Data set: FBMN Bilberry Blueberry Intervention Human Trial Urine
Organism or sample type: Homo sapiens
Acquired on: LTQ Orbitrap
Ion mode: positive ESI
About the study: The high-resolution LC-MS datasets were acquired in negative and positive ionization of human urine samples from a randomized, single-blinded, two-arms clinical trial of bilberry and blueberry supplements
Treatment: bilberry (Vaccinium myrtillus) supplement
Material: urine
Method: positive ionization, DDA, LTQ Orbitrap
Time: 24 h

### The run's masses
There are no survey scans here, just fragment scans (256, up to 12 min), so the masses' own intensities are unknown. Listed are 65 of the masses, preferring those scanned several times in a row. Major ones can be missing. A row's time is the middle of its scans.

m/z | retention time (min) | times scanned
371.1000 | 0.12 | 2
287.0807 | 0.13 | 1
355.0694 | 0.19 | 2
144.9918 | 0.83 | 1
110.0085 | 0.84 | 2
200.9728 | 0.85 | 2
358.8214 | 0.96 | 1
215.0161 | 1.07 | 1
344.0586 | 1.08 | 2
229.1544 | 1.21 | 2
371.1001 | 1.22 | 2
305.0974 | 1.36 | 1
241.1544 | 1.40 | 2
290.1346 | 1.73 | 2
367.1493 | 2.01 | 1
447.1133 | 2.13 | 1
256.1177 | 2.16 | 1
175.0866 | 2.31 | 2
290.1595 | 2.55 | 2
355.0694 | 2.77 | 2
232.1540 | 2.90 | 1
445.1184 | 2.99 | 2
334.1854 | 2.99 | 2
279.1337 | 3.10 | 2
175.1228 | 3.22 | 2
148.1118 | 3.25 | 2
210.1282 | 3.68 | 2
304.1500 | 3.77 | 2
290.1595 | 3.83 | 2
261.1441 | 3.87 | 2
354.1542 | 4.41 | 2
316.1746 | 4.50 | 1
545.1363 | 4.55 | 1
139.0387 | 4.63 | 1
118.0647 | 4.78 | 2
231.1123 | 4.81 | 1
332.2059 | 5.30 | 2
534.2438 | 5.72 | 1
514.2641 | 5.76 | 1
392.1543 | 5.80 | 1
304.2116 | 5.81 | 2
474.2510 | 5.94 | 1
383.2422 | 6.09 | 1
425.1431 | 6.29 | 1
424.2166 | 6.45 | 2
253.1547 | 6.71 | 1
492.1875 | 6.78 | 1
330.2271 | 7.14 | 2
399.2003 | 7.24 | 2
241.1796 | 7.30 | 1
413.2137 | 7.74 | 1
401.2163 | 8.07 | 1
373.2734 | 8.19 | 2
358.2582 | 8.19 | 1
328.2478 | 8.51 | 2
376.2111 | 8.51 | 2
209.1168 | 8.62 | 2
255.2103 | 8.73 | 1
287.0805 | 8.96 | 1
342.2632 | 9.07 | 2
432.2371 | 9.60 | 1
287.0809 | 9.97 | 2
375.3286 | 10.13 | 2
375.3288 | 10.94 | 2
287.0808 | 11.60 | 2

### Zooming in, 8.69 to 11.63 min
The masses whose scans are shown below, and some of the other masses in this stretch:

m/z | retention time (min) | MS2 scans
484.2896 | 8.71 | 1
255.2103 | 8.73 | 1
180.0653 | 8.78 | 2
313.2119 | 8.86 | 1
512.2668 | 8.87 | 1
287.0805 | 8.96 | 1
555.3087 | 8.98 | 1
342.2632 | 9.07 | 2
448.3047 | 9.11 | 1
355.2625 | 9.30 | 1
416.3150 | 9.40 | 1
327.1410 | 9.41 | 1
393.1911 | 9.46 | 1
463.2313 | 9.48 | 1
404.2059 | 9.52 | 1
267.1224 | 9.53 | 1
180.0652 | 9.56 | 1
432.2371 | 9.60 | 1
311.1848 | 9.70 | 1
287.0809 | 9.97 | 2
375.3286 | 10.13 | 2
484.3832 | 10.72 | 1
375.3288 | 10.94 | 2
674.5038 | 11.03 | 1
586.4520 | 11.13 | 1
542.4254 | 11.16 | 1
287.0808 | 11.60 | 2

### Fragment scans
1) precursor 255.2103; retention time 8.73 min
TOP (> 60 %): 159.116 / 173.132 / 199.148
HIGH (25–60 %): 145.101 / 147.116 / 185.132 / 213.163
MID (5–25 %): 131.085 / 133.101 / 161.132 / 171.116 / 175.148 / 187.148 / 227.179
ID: Ion formula C19H27+; adduct and structure open. Possibly formed in the source. Confidence 1.00.
Annotated peaks: 227.179 C17H23+ | 213.163 C16H21+ | 199.148 C15H19+ | 187.148 C14H19+ | 185.132 C14H17+ | 175.148 C13H19+ | 173.132 C13H17+ | 171.116 C13H15+ | 161.132 C12H17+ | 159.116 C12H15+ | 147.116 C11H15+ | 145.101 C11H13+ | 133.101 C10H13+ | 131.085 C10H11+

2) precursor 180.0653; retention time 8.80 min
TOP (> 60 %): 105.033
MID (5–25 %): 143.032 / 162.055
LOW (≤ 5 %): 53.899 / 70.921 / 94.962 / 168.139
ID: C9H9NO3, seen as [M+H]+; assigned to Hippuric acid, O=C(O)CNC(=O)c1ccccc1. Confidence 0.91.
Annotated peaks: 162.055 C9H8NO2+ | 105.033 C7H5O+ benzoyl
Chance of each structure for C9H9NO3 [M+H]+: Hippuric acid, O=C(O)CNC(=O)c1ccccc1 0.91 | none of these 0.09

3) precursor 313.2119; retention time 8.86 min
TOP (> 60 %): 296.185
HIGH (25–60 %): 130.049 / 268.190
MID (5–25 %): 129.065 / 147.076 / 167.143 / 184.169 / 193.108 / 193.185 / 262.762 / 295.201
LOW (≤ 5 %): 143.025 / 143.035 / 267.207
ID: Likely formula C16H28N2O4 ([M+H]+, ion C16H29N2O4+). Confidence 0.77.
Annotated peaks: 296.185 C16H26NO4+ | 295.201 C16H27N2O3+ | 268.190 C15H26NO3+ | 267.207 C15H27N2O2+ | 184.169 C11H22NO+ | 167.143 C11H19O+ | 147.076 C5H11N2O3+ | 130.049 C5H8NO3+ | 129.065 C5H9N2O2+

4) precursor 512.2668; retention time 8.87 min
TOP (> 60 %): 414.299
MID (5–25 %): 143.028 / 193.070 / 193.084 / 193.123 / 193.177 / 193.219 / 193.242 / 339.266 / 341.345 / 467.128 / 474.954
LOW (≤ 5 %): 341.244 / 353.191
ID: Likely formula C26H41NO7S ([M+H]+, ion C26H42NO7S+). Confidence 0.77.
Annotated peaks: 414.299 C26H40NO3+ | 353.191 C23H29OS+ | 339.266 C24H35O+ | 193.070 C7H13O6+

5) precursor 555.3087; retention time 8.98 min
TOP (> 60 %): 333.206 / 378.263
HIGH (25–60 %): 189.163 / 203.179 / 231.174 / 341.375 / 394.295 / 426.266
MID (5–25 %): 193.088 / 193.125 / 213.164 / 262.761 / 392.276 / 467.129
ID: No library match. Ranked ion formulas (unconfirmed): C28H47N2O7S+, score 0.12. Mass differences fit C5H7NO3 to 426.266.

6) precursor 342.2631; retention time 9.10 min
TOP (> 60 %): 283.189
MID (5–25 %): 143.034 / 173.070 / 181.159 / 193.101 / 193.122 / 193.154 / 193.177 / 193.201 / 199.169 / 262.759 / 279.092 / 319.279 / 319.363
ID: Best ion formula, uncertain: C19H36NO4+. Confidence 0.81.
Annotated peaks: 283.189 C16H27O4+ | 199.169 C12H23O2+ | 181.159 C12H21O+ | 143.034 C6H7O4+

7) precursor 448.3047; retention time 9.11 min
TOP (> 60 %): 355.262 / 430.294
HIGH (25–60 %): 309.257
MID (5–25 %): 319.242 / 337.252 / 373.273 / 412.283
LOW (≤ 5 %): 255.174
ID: Ion formula C26H42NO5+; adduct and structure open. Confidence 1.00.
Annotated peaks: 430.294 C26H40NO4+ | 412.283 C26H38NO3+ | 373.273 C24H37O3+ | 355.262 C24H35O2+ | 337.252 C24H33O+ | 319.242 C24H31+ | 309.257 C23H33+

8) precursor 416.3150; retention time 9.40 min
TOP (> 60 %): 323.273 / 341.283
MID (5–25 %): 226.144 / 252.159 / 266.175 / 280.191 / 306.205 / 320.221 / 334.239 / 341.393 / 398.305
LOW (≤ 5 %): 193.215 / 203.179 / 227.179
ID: Ion formula C26H42NO3+; adduct and structure open. Confidence 1.00.
Annotated peaks: 398.305 C26H40NO2+ | 341.283 C24H37O+ | 323.273 C24H35+ | 320.221 C19H30NO3+ | 306.205 C18H28NO3+ | 266.175 C15H24NO3+ | 252.159 C14H22NO3+ | 226.144 C12H20NO3+ | 203.179 C15H23+

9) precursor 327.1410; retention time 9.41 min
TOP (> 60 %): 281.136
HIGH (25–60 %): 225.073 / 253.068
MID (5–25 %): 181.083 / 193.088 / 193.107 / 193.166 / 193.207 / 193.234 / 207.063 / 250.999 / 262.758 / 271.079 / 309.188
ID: Likely formula C14H24O7 ([M+Na]+, ion C14H24NaO7+). This ion alone may not settle the call. Confidence 0.88.
Annotated peaks: 281.136 C13H22NaO5+ | 271.079 C10H16NaO7+ | 253.068 C10H14NaO6+ | 225.073 C9H14NaO5+ | 207.063 C9H12NaO4+ | 193.107 C8H17O5+ | 181.083 C8H14NaO3+

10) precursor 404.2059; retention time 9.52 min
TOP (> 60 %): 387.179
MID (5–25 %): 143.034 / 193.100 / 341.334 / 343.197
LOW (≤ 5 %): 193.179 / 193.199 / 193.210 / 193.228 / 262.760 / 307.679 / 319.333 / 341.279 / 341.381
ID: Likely formula C22H26O6 ([M+NH4]+, ion C22H30NO6+). Confidence 0.81.
Annotated peaks: 387.179 C22H27O6+ | 143.034 C6H7O4+
Chance of each structure for C22H26O6 [M+NH4]+: Schisanhenol B, COc1cc2c(c(O)c1OC)-c1c(cc3c(c1OC)OCO3)CC(C)C(C)C2 0.13 | (+)Gomisin-M2, COc1cc2c(c(OC)c1OC)-c1c(cc3c(c1O)OCO3)CC(C)C(C)C2 0.07 | none of these 0.80

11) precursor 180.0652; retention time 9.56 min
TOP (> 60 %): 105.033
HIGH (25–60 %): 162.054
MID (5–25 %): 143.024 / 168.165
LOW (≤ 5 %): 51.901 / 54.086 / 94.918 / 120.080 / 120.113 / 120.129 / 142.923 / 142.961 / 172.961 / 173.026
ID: Likely formula C9H9NO3 ([M+H]+, ion C9H10NO3+). Confidence 0.96.
Annotated peaks: 162.054 C9H8NO2+ | 105.033 C7H5O+
Chance of each structure for C9H9NO3 [M+H]+: Hippuric acid, O=C(O)CNC(=O)c1ccccc1 0.43 | O=C(O)CNC=C1C=CC=CC1=O 0.03 | none of these 0.54

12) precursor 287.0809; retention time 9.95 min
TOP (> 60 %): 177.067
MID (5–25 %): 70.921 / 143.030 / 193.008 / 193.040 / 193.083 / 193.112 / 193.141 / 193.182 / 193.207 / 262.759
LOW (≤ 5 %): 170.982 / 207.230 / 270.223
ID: Best ion formula, uncertain: C9H21O6P2+. This scan alone may not settle the call. Confidence 0.73.
Annotated peaks: 177.067 C7H14O3P+
Chance of each structure for C9H20O6P2 [M+H]+: CCC1(COP(C)(=O)OC)COP(C)(=O)OC1 0.29 | none of these 0.71

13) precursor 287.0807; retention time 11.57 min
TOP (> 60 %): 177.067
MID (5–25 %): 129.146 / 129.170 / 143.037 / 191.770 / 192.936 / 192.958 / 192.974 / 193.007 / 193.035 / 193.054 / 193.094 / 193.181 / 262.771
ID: Best ion formula, uncertain: C9H21O6P2+. Confidence 0.65.
Annotated peaks: 177.067 C7H14O3P+
Chance of each structure for C9H20O6P2 [M+H]+: CCC1(COP(C)(=O)OC)COP(C)(=O)OC1 0.38 | none of these 0.62

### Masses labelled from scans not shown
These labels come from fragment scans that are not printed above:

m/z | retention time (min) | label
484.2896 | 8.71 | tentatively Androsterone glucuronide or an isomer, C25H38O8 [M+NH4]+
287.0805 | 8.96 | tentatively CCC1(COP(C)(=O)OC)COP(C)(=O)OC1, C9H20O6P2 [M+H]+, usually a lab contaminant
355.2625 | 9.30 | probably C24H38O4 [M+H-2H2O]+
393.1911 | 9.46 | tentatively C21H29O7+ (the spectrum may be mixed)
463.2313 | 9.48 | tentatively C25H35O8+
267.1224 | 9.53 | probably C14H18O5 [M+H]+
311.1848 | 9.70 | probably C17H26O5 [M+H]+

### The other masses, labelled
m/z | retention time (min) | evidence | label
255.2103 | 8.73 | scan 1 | C19H27+
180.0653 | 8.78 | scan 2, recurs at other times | Hippuric acid, C9H9NO3 [M+H]+ (perhaps background, or a peak's tail)
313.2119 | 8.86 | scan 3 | probably C16H28N2O4 [M+H]+
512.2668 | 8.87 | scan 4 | probably C26H41NO7S [M+H]+
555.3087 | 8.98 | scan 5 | no label
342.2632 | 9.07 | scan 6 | tentatively C19H36NO4+
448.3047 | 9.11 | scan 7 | C26H42NO5+
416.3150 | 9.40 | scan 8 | C26H42NO3+
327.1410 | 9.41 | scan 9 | probably C14H24O7 [M+Na]+
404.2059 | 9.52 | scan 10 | probably C22H26O6 [M+NH4]+
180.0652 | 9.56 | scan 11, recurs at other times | probably C9H9NO3 [M+H]+ (perhaps background, or a peak's tail)
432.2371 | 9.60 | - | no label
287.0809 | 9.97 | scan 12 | tentatively C9H21O6P2+
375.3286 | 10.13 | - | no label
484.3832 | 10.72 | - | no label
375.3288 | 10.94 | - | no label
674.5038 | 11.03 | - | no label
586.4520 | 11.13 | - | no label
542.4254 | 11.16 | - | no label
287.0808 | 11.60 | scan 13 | tentatively C9H21O6P2+